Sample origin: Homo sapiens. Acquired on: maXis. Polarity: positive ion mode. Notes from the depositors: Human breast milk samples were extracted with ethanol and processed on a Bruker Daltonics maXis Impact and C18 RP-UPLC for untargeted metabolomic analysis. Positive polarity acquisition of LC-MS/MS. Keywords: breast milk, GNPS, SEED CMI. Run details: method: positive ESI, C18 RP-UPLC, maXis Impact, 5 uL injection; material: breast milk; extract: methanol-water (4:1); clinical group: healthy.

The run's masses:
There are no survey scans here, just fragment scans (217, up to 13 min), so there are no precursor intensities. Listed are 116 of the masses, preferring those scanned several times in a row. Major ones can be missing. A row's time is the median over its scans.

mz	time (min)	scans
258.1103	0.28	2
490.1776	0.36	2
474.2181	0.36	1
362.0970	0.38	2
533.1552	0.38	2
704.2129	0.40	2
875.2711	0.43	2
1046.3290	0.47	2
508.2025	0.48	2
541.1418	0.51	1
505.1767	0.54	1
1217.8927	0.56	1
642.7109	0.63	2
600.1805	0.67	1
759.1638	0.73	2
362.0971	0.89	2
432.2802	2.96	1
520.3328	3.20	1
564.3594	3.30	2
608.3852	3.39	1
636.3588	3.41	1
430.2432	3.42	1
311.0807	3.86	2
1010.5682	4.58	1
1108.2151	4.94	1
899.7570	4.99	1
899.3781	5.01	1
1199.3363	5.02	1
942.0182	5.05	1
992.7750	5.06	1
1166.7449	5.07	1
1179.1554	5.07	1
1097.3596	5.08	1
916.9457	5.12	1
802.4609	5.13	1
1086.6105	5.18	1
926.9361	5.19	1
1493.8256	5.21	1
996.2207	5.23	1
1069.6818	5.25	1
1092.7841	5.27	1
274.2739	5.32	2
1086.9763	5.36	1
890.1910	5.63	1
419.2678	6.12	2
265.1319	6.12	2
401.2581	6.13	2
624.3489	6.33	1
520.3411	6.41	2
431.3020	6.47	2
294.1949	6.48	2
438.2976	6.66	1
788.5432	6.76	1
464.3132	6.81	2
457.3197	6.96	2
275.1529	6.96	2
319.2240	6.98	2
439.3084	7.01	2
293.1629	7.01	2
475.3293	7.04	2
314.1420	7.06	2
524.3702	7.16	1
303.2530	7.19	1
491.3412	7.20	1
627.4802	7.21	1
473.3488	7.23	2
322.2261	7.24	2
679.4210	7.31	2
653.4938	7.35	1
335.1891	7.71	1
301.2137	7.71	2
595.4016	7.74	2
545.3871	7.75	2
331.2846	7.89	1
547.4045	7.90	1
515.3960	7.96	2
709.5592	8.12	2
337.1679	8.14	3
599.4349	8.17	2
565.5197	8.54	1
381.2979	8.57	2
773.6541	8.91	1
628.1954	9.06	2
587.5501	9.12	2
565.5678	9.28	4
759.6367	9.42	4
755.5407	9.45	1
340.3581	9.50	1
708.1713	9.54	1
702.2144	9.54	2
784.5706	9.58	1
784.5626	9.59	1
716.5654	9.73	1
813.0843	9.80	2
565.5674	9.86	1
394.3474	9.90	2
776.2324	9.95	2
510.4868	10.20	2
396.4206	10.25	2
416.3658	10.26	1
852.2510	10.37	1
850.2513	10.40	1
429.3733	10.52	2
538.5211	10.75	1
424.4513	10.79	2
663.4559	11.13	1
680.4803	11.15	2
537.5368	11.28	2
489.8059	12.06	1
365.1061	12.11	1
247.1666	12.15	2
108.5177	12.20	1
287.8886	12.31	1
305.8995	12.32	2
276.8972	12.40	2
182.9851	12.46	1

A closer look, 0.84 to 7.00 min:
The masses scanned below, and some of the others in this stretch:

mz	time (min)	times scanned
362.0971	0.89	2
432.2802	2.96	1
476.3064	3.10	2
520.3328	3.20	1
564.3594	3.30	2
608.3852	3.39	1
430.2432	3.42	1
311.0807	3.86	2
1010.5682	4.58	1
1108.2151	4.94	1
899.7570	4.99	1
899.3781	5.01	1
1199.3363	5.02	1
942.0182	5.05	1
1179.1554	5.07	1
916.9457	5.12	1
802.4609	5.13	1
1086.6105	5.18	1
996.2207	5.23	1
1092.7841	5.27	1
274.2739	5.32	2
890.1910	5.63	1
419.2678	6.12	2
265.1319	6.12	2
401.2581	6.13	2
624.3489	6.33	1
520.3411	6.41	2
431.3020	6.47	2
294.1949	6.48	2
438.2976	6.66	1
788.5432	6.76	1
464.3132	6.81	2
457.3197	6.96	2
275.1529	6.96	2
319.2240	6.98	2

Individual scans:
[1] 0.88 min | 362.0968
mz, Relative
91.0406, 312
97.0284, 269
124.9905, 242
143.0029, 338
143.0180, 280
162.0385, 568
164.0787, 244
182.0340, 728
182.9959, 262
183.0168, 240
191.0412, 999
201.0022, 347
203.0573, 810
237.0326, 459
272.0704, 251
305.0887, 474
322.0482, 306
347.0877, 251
Neutral losses: C6H12O6 to 182.0340. By mass alone: 97.0284 C5H5O2+.

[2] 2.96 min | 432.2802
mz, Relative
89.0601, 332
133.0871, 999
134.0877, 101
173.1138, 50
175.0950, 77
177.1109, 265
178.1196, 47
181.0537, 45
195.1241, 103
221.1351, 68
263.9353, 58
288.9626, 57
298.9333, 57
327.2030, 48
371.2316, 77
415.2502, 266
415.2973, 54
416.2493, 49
Ion formula C18H42NO10+; adduct and structure open.

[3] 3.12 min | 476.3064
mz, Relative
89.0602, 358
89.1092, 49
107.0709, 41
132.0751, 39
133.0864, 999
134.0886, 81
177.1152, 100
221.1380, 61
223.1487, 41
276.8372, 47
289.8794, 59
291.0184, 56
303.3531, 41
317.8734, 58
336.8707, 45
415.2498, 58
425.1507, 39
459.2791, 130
Likely decaethylene glycol, OCCOCCOCCOCCOCCOCCOCCOCCOCCOCCO (C20H42O11, [M+NH4]+). Confidence 0.85. Likely class: Organooxygen compounds.
Annotated peaks: 89.0602 = C4H9O2+ from *CCOCCO; 107.0709 = C4H11O3+ from *OCCOCCO; 133.0864 = C6H13O3+ from *CCOCCOCCO; 177.1152 = C11H15NO+•; 221.1380 = C10H21O5+ from *CCOCCOCCOCCOCCO; 223.1487 = C17H19+; 459.2791 = C20H43O11+
Ranked candidates for C20H42O11 [M+NH4]+: decaethylene glycol, OCCOCCOCCOCCOCCOCCOCCOCCOCCOCCO 0.85; other 0.15

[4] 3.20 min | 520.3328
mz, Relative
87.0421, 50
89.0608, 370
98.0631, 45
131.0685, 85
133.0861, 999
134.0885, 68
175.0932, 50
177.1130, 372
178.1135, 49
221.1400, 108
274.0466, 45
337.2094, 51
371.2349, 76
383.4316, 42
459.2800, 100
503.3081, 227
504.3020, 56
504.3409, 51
Likely undecaethylene glycol, OCCOCCOCCOCCOCCOCCOCCOCCOCCOCCOCCO (C22H46O12, [M+NH4]+). Confidence 0.90. Likely class: Organooxygen compounds. A better scan would help confirm this.
Annotated peaks: 133.0861 = C6H13O3+ from *CCOCCOCCO; 177.1130 = C8H17O4+ from *CCOCCOCCOCCO; 221.1400 = C13H19NO2+•; 459.2800 = C20H43O11+ from *OCCOCCOCCOCCOCCOCCOCCOCCOCCOCCO; 503.3081 = C22H47O12+; 504.3020 = C21H46NO12+
Ranked candidates for C22H46O12 [M+NH4]+: undecaethylene glycol, OCCOCCOCCOCCOCCOCCOCCOCCOCCOCCOCCO 0.90; other 0.10

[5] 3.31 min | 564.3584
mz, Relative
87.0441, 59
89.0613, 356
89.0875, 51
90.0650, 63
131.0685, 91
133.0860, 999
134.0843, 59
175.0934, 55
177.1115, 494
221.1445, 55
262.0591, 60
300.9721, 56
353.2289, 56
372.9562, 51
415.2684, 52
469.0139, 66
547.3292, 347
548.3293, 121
Best structure, with high confidence: dodecaethylene glycol, OCCOCCOCCOCCOCCOCCOCCOCCOCCOCCOCCOCCO (C24H50O13, [M+NH4]+). Confidence 0.91. Likely class: Organooxygen compounds. A better scan would help confirm this.
Annotated peaks: 87.0441 = C4H7O2+; 133.0860 = C6H13O3+ from *CCOCCOCCO; 177.1115 = C8H17O4+ from *CCOCCOCCOCCO; 415.2684 = C22H39O7+; 548.3293 = C23H50NO13+
Ranked candidates for C24H50O13 [M+NH4]+: dodecaethylene glycol, OCCOCCOCCOCCOCCOCCOCCOCCOCCOCCOCCOCCO 0.91; other 0.09

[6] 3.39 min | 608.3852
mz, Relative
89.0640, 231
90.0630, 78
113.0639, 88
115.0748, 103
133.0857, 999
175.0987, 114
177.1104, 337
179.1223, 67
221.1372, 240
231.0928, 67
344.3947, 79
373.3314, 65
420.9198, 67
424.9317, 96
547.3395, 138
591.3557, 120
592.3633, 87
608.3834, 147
Likely HO-PEG13-OH, OCCOCCOCCOCCOCCOCCOCCOCCOCCOCCOCCOCCOCCO (C26H54O14, [M+NH4]+). Confidence 0.85. Likely class: Organooxygen compounds.
Annotated peaks: 115.0748 = C6H11O2+; 133.0857 = C6H13O3+ from *CCOCCOCCO; 175.0987 = C11H13NO+•; 221.1372 = C10H21O5+ from *CCOCCOCCOCCOCCO; 591.3557 = C26H55O14+; 608.3834 = precursor
Ranked candidates for C26H54O14 [M+NH4]+: HO-PEG13-OH, OCCOCCOCCOCCOCCOCCOCCOCCOCCOCCOCCOCCOCCO 0.85; other 0.15

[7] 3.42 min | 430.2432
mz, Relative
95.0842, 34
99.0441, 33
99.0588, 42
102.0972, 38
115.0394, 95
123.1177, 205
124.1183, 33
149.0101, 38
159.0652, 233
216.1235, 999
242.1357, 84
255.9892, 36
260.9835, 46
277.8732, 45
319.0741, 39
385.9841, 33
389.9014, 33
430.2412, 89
Tentative composition C21H36NO8+. A better scan would help confirm this. Confidence 0.69.
Annotated peaks: 115.0394 = C5H7O3+; 123.1177 = C9H15+; 159.0652 = C7H11O4+; 216.1235 = C10H18NO4+; 430.2412 = precursor

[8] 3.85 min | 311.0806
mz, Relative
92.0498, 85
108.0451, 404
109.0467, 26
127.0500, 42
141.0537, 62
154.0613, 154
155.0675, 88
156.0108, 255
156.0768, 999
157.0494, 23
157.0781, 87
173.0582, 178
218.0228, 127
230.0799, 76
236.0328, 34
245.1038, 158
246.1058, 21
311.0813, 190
Likely Sulfadimethoxine, COc1cc(NS(=O)(=O)c2ccc(N)cc2)nc(OC)n1 (C12H14N4O4S, [M+H]+). Confidence 0.78. Likely class: Benzene and substituted derivatives.
Annotated peaks: 92.0498 = C6H6N+ from *c1ccc(N)cc1; 108.0451 = C6H6NO+; 127.0500 = C5H7N2O2+; 141.0537 = C7H9O3+; 154.0613 = C6H8N3O2+ from *Nc1cc(OC)nc(OC)n1; 156.0108 = C6H6NO2S+ from *S(=O)(=O)c1ccc(N)cc1; 156.0768 = C6H10N3O2+ from *Nc1cc(OC)nc(OC)n1; 173.0582 = C9H7N3O+•; 218.0228 = C6H8N3O4S+ from *S(=O)(=O)Nc1cc(OC)nc(OC)n1; 245.1038 = C12H13N4O2+; 311.0813 = precursor
Ranked candidates for C12H14N4O4S [M+H]+: Sulfadimethoxine, COc1cc(NS(=O)(=O)c2ccc(N)cc2)nc(OC)n1 0.78; sulphamoprine, COc1cc(OC)nc(NS(=O)(=O)c2ccc(N)cc2)n1 0.09; Sulfadoxine, COc1ncnc(NS(=O)(=O)c2ccc(N)cc2)c1OC 0.05; other 0.08

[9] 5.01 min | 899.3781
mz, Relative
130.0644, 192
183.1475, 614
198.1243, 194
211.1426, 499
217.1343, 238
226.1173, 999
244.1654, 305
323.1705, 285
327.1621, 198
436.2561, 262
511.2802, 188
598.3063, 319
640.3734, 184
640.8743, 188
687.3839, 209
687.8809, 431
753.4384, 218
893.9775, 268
By mass alone: 130.0644 C9H8N+.

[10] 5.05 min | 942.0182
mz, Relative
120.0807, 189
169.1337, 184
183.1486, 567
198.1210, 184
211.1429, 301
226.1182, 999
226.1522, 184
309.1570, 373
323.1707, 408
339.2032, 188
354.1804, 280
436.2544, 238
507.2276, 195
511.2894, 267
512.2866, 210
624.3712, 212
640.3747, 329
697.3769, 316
By mass alone: 169.1337 C9H17N2O+, 120.0807 C8H10N+.

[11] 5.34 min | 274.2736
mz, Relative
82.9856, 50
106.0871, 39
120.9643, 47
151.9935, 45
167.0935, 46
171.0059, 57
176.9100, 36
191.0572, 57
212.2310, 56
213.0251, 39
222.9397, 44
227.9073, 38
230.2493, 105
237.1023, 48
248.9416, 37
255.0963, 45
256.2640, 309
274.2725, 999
Tentative composition C16H36NO2+.

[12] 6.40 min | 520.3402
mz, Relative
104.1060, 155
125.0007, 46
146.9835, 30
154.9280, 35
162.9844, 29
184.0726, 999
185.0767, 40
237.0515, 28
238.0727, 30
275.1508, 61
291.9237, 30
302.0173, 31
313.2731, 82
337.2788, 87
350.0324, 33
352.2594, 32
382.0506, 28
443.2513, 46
Tentatively the lipid LPC 18:2 (C26H50NO7P, [M+H]+). Confidence 0.59.
Annotated peaks: 104.1060 = C5H14NO+; 125.0007 = C2H6O4P+; 184.0726 = C5H15NO4P+; 313.2731 = C19H37O3+

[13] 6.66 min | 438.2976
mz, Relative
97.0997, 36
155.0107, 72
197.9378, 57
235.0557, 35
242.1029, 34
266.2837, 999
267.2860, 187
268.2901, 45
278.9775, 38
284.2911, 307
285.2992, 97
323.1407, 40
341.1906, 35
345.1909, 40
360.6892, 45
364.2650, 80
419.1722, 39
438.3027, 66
Likely the lipid LPE O-16:1 (C21H44NO6P, [M+H]+). A better scan would help confirm this. Confidence 0.71.
Annotated peaks: 155.0107 = C3H8O5P+; 266.2837 = C18H36N+; 438.3027 = precursor

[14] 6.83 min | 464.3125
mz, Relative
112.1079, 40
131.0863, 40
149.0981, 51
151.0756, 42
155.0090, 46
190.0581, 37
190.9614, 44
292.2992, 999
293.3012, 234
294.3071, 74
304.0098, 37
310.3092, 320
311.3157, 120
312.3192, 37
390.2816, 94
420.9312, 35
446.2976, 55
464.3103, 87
Likely the lipid LPE O-18:2 (C23H46NO6P, [M+H]+). A better scan would help confirm this. Confidence 0.71.
Annotated peaks: 131.0863 = C10H11+; 151.0756 = C9H11O2+; 292.2992 = C20H38N+; 310.3092 = C20H40NO+; 464.3103 = precursor

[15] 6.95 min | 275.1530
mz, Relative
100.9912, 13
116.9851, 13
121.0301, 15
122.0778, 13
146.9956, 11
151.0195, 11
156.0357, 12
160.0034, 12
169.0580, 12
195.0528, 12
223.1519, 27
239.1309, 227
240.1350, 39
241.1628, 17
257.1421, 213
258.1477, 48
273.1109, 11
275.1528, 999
Neutral losses: H2O to 257.1421, 2 H2O to 239.1309.

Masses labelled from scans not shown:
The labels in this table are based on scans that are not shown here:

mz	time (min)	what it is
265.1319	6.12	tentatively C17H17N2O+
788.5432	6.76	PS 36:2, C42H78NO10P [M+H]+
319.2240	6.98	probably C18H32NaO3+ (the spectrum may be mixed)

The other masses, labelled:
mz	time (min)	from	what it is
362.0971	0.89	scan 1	unknown
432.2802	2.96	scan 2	probably C18H42NO10+
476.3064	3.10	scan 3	likely decaethylene glycol, C20H42O11 [M+NH4]+, usually a lab contaminant
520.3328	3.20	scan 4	likely undecaethylene glycol, C22H46O12 [M+NH4]+, usually a lab contaminant
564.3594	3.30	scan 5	likely dodecaethylene glycol, C24H50O13 [M+NH4]+, usually a lab contaminant
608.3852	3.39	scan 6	likely HO-PEG13-OH, C26H54O14 [M+NH4]+, usually a lab contaminant
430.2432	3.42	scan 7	tentatively C21H36NO8+
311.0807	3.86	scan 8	likely Sulfadimethoxine, C12H14N4O4S [M+H]+, often an added standard
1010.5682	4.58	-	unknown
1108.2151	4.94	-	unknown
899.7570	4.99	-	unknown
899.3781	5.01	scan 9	unknown
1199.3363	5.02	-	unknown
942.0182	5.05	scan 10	unknown
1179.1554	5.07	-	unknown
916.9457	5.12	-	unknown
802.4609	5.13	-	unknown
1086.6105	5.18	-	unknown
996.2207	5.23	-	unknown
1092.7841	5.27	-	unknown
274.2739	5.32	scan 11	tentatively C16H36NO2+
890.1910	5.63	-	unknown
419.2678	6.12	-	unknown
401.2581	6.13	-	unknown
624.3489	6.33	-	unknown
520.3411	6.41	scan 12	tentatively LPC 18:2, C26H50NO7P [M+H]+
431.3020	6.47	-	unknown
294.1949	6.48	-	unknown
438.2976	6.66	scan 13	likely LPE O-16:1, C21H44NO6P [M+H]+
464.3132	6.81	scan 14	likely LPE O-18:2, C23H46NO6P [M+H]+
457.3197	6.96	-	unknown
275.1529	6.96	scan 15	unknown